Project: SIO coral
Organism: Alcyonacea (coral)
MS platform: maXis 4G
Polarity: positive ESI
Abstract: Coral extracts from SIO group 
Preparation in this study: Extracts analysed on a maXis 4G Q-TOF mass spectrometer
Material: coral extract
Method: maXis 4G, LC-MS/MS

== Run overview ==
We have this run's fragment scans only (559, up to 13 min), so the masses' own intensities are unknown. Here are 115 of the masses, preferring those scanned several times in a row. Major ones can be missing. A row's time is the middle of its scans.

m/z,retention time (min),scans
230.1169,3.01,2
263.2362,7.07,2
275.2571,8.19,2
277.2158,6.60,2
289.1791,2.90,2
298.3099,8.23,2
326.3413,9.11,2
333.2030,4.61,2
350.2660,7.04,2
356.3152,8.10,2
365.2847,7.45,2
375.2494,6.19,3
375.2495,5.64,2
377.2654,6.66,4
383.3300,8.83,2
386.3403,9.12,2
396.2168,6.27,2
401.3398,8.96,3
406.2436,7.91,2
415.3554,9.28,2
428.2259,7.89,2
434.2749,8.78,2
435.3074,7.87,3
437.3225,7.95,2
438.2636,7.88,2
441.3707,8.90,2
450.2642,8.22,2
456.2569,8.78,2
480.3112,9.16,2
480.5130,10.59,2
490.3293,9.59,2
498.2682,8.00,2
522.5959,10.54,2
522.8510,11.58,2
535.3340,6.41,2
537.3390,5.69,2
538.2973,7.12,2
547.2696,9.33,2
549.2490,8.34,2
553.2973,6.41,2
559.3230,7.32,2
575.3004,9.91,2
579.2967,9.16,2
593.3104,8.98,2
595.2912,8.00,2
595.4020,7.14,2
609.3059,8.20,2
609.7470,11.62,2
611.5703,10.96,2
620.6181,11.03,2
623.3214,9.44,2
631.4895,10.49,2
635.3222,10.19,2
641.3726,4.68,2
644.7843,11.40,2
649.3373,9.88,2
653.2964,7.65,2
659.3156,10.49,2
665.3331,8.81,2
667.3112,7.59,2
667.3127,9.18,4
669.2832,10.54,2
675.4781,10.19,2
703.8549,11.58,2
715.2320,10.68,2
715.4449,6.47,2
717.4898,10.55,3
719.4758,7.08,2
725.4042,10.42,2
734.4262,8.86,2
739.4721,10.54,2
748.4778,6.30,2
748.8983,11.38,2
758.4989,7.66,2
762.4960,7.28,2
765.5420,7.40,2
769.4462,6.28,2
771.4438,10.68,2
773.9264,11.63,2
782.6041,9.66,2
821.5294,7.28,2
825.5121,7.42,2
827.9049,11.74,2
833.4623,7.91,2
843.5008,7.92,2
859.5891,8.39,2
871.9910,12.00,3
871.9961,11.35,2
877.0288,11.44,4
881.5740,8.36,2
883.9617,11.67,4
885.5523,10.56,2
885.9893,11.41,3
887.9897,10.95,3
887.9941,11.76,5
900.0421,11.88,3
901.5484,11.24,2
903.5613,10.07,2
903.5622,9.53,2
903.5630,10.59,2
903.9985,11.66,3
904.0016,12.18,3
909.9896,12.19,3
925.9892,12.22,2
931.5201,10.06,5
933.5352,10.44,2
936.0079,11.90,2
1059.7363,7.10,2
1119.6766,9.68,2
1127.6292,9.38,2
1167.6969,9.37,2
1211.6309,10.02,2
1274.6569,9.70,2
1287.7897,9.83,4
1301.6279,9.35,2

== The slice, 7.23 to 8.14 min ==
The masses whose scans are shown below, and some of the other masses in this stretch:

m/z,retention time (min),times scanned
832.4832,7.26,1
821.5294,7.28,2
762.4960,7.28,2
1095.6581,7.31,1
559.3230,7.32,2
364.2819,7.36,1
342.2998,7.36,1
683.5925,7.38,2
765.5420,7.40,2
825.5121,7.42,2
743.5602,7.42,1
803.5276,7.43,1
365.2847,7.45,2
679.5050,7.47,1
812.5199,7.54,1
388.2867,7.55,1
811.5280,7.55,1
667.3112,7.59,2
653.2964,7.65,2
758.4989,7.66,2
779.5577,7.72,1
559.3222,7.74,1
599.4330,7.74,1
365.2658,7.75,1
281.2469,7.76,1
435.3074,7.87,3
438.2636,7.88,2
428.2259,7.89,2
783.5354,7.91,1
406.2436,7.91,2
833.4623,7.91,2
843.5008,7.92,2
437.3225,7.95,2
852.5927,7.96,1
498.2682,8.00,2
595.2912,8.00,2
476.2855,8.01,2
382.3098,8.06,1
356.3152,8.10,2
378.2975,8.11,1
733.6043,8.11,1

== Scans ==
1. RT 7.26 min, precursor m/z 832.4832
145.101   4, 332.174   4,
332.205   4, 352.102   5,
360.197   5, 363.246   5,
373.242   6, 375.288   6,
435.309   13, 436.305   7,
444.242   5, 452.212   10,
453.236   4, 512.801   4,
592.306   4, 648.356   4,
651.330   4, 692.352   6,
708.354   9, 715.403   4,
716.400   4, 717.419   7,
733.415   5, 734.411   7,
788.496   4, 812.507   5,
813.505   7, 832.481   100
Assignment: Ion C44H67N5NaO9+, likely [M+Na]+ of C44H67N5O9; structure open. This scan alone may not settle the call.
Candidates for C44H67N5O9 [M+Na]+, with the chance of each: Viequeamide C, C=CCCCC1OC(=O)C(C(C)C)NC(=O)C(C)N(C)C(=O)C2CCCN2C(=O)C(Cc2ccccc2)OC(=O)C(C(C)C)N(C)C(=O)C(C(C)C)NC(=O)C1(C)C 0.10; something else 0.90
Peak assignments: 145.101 C11H13+; 332.174 C21H22N3O+; 375.288 C24H39O3+; 708.354 C35H51N5NaO9+; 832.481 C44H67N5NaO9+ precursor

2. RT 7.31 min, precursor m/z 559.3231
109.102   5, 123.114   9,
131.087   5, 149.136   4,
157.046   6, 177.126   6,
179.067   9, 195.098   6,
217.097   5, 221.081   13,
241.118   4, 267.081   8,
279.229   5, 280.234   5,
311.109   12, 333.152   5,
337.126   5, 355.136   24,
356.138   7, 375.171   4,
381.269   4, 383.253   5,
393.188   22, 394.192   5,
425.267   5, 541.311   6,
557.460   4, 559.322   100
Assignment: Best ion formula, uncertain: C30H48NaO8+.
Peak assignments: 109.102 C8H13+; 157.046 C5H10NaO4+; 179.067 C8H12NaO3+; 195.098 C9H16NaO3+; 221.081 C12H13O4+; 241.118 C14H18NaO2+; 279.229 C16H32NaO2+; 311.109 C13H20NaO7+; 383.253 C23H36NaO3+; 425.267 C27H37O4+; 541.311 C30H46NaO7+ loss of H2O; 559.322 C30H48NaO8+ precursor

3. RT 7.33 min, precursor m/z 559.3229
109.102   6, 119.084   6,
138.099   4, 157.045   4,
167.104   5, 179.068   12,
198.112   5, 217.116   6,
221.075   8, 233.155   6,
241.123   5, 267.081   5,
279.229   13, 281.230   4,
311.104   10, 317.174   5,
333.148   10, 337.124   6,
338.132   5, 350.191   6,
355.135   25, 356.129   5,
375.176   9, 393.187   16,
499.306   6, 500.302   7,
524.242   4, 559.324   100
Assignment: The ion is C30H48NaO8+.

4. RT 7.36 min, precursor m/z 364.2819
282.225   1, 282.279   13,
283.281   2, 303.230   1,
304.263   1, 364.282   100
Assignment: Best ion formula, uncertain: C20H39NNaO3+.
Peak assignments: 282.279 C18H36NO+ loss of C2H3NaO2; 303.230 C18H32NaO2+ loss of C2H7NO; 304.263 C20H34NO+; 364.282 C20H39NNaO3+ precursor

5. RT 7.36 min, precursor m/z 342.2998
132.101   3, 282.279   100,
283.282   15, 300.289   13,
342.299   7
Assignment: Ion C20H40NO3+, likely [M+H]+ of C20H39NO3; structure open.
Peak assignments: 282.279 C18H36NO+ loss of C2H4O2; 300.289 C18H38NO2+ loss of C2H2O; 342.299 C20H40NO3+ precursor

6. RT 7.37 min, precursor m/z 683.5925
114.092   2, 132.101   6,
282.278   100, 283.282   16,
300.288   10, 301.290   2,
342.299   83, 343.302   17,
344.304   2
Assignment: Elutes with scan 5, and the two masses fit one molecule, C20H39NO3, as [M+H]+ there and [2M+H]+ here. So this ion is probably C40H79N2O6+.
Peak assignments: 132.101 C6H14NO2+; 282.278 C18H36NO+; 300.288 C18H38NO2+; 342.299 C20H40NO3+

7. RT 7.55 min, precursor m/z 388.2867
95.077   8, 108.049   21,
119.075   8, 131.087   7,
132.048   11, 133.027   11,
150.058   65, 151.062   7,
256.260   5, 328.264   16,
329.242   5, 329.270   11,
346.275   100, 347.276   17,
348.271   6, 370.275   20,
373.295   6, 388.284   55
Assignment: Losses from the precursor: H2O to 370.275, C2H2O to 346.275, C2H4O2 to 328.264. Formula candidates: C21H42NO3S+ 0.78. Top candidate: [M+H]+ of C21H41NO3S. Assuming C21H42NO3S+: fragments: 370.275 C21H40NO2S+, 346.275 C19H40NO2S+, 328.264 C19H38NOS+, 150.058 C5H12NO2S+, 132.048 C5H10NOS+.

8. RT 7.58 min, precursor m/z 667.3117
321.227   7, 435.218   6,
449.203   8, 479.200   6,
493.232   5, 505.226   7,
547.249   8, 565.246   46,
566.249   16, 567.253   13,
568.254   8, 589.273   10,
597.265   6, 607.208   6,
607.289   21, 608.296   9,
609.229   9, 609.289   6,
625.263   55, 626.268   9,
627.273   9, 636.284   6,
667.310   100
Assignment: Losses from the precursor: C3H6 to 625.263, C2H4O2 to 607.289.

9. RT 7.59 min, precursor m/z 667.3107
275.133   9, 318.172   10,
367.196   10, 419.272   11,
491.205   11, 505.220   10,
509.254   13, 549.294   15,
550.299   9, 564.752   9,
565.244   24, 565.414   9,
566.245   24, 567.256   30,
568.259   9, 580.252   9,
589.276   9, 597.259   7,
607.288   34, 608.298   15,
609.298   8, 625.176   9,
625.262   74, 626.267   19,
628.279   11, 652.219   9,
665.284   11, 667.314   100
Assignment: Losses from the precursor: C3H6 to 625.262, C2H4O2 to 607.288.

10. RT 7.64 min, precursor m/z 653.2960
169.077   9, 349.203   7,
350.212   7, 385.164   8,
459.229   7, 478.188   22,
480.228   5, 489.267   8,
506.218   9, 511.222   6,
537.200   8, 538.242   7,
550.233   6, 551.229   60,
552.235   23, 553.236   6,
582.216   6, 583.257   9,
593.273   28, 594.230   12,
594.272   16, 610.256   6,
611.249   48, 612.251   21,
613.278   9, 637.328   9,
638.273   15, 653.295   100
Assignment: Ion C37H41N4O7+, likely [M+H]+ of C37H40N4O7; structure open. This scan alone may not settle the call.
Peak assignments: 349.203 C23H27NO2+•; 350.212 C23H28NO2+; 459.229 C33H31O2+; 478.188 C30H26N2O4+•; 537.200 C32H29N2O6+; 550.233 C33H32N3O5+; 551.229 C32H31N4O5+; 583.257 C35H37NO7+•; 593.273 C35H37N4O5+ loss of C2H4O2; 594.272 C36H38N2O6+•; 610.256 C35H36N3O7+ loss of C2H5N; 611.249 C34H35N4O7+ loss of C3H6; 613.278 C35H39N3O7+•; 638.273 C36H38N4O7+•; 653.295 C37H41N4O7+ precursor

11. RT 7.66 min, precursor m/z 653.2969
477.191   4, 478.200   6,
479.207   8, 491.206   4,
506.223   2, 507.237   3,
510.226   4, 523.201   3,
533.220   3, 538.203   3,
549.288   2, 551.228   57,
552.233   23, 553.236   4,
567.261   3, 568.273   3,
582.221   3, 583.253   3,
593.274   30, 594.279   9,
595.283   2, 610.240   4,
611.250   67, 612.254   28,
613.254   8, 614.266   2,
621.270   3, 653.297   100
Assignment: Ion C37H41N4O7+, likely [M+H]+ of C37H40N4O7; structure open. Likely class: Tetrapyrroles and derivatives.
Peak assignments: 478.200 C31H28NO4+; 507.237 C31H31N4O3+; 510.226 C32H32NO5+; 523.201 C35H27N2O3+; 551.228 C32H31N4O5+; 567.261 C33H35N4O5+ loss of C4H6O2; 582.221 C33H32N3O7+ loss of C4H9N; 583.253 C33H35N4O6+ loss of C4H6O; 593.274 C35H37N4O5+ loss of C2H4O2; 611.250 C34H35N4O7+ loss of C3H6; 621.270 C36H37N4O6+ loss of CH4O; 653.297 C37H41N4O7+ precursor

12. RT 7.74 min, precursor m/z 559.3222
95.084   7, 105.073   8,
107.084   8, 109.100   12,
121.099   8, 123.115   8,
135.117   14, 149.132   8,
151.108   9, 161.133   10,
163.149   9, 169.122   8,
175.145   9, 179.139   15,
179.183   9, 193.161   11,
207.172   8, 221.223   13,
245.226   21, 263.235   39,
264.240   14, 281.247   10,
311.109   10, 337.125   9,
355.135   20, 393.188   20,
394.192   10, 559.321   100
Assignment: Best ion formula, uncertain: C30H48NaO8+.
Peak assignments: 109.100 C8H13+; 135.117 C10H15+; 149.132 C11H17+; 151.108 C8H16NaO+; 169.122 C10H17O2+; 245.226 C18H29+; 281.247 C18H33O2+; 311.109 C13H20NaO7+; 337.125 C15H22NaO7+; 355.135 C15H24NaO8+; 559.321 C30H48NaO8+ precursor

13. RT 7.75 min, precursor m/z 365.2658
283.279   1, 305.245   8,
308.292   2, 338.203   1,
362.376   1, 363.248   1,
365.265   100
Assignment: Best ion formula, uncertain: C20H38NaO4+.
Peak assignments: 305.245 C18H34NaO2+ loss of C2H4O2; 365.265 C20H38NaO4+ precursor

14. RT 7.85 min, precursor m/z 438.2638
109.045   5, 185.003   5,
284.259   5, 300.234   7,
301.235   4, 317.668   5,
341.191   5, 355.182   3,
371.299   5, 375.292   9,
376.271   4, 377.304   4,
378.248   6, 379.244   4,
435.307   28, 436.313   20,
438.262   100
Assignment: Best ion formula, uncertain: C27H36NO4+. This scan alone may not settle the call.

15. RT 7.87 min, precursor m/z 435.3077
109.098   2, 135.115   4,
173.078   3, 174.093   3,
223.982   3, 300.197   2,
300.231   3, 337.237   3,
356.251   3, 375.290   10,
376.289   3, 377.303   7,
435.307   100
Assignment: Best ion formula, uncertain: C24H44NaO5+.
Candidates for C24H44O5 [M+Na]+, with the chance of each: ethyl 8-acetyl-12-acetyloxy-8-methylheptadecanoate, CCCCCC(CCCC(C)(CCCCCCC(=O)OCC)C(C)=O)OC(C)=O 0.11; CC(=O)OCC(OC(C)=O)C(C)CCCC(C)CCCC1(C)CCCC(C)(C)O1 (in silico) 0.09; ethyl 12-acetyloxy-8-propanoylheptadecanoate, CCCCCC(CCCC(CCCCCCC(=O)OCC)C(=O)CC)OC(C)=O 0.07; something else 0.73
Peak assignments: 173.078 C6H14NaO4+; 337.237 C20H33O4+; 375.290 C24H39O3+; 435.307 C24H44NaO5+ precursor

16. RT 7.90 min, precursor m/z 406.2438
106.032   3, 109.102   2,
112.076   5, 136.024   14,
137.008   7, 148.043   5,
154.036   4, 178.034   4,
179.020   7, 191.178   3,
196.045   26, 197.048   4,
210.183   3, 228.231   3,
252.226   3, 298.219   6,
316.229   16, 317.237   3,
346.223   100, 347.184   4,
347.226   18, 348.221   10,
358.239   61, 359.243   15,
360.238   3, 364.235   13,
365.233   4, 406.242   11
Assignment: Losses from the precursor: CH4S to 358.239, C2H4O2 to 346.223. Formula candidates: C20H40NO3S2+ 0.23.

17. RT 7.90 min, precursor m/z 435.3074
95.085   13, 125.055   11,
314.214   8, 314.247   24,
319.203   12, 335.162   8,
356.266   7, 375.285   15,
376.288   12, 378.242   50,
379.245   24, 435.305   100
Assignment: Losses from the precursor: C2H4O2 to 375.285. By mass alone: 95.085 C7H11+.

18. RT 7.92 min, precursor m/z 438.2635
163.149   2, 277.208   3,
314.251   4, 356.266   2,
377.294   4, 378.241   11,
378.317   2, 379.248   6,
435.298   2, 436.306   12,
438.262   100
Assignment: Best ion formula, uncertain: C27H36NO4+.

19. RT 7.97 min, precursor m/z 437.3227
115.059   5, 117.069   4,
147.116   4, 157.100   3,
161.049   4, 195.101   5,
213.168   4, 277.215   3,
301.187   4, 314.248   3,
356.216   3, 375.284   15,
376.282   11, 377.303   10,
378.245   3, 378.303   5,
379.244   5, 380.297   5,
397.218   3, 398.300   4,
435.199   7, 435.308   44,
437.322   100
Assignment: By mass alone: 157.100 C12H13+, 147.116 C11H15+, 117.069 C9H9+.

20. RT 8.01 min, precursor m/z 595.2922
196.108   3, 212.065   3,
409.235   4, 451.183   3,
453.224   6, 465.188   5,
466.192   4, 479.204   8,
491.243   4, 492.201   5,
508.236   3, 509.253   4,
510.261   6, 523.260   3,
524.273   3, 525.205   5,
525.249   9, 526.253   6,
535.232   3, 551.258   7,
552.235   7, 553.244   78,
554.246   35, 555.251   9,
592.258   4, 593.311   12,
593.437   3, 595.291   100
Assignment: Losses from the precursor: C3H6 to 553.244. Formula candidates: C34H43O9+ 0.08.

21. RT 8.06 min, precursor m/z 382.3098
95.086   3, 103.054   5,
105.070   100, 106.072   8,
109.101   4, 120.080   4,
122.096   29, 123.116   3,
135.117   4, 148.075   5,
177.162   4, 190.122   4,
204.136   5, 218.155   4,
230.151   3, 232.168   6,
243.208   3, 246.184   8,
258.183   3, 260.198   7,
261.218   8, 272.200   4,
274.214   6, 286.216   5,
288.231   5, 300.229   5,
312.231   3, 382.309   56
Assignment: Ion C26H40NO+, likely [M+H]+ of C26H39NO; structure open. Likely class: Fatty Acyls.
Peak assignments: 103.054 C8H7+; 105.070 C8H9+; 122.096 C8H12N+; 148.075 C9H10NO+; 190.122 C12H16NO+; 232.168 C15H22NO+; 246.184 C16H24NO+; 286.216 C19H28NO+ loss of C7H12; 288.231 C19H30NO+ loss of C7H10; 382.309 C26H40NO+ precursor

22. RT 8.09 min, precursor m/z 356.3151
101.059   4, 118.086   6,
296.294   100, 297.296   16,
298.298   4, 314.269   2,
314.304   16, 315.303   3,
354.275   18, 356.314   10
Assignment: Ion C21H42NO3+, likely [M+H]+ of C21H41NO3; structure open.
Peak assignments: 118.086 C5H12NO2+; 296.294 C19H38NO+ loss of C2H4O2; 314.304 C19H40NO2+ loss of C2H2O; 356.314 C21H42NO3+ precursor

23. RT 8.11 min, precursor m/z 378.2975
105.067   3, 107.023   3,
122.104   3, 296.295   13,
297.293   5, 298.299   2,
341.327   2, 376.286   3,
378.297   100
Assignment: Elutes with scan 22, and together they fit one molecule, C21H41NO3, as [M+H]+ there and [M+Na]+ here. So this ion is probably C21H41NNaO3+.

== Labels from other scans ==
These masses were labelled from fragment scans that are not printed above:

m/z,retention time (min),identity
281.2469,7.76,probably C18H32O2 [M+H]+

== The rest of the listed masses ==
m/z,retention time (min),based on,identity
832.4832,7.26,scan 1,probably C44H67N5O9 [M+Na]+
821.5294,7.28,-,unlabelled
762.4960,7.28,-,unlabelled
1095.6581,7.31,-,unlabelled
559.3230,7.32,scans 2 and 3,tentatively C30H48NaO8+
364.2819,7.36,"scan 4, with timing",probably [M+Na]+ of the molecule that gives 342.2998 (C20H39NO3)
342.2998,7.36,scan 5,probably C20H39NO3 [M+H]+
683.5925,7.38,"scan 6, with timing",probably [2M+H]+ of the molecule that gives 342.2998 (C20H39NO3)
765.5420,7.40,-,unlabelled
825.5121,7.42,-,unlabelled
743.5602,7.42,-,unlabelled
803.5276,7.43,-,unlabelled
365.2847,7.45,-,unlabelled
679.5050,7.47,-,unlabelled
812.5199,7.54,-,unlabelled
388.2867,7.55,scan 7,unlabelled
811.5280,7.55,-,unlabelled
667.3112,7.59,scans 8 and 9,unlabelled
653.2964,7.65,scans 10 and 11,probably C37H40N4O7 [M+H]+
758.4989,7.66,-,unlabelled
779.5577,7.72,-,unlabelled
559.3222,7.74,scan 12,tentatively C30H48NaO8+
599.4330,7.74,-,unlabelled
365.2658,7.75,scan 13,tentatively C20H38NaO4+
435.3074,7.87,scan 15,tentatively C24H44NaO5+
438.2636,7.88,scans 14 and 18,tentatively C27H36NO4+
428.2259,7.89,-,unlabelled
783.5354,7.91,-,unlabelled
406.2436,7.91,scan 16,unlabelled
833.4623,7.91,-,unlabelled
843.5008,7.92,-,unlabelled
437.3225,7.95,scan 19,unlabelled
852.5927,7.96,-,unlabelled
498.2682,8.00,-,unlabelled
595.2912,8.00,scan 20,unlabelled
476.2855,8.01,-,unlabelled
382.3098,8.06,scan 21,probably C26H39NO [M+H]+
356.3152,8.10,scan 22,probably C21H41NO3 [M+H]+
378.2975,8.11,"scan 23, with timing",probably [M+Na]+ of the molecule that gives 356.3152 (C21H41NO3)
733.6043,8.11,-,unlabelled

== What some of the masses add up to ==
- At 7.36 min, 3 masses probably come from one molecule, C20H39NO3: 342.2998 [M+H]+, 364.2819 [M+Na]+ and 683.5925 [2M+H]+.
- At 8.10 min, 2 masses probably come from one molecule, C21H41NO3: 356.3152 [M+H]+ and 378.2975 [M+Na]+.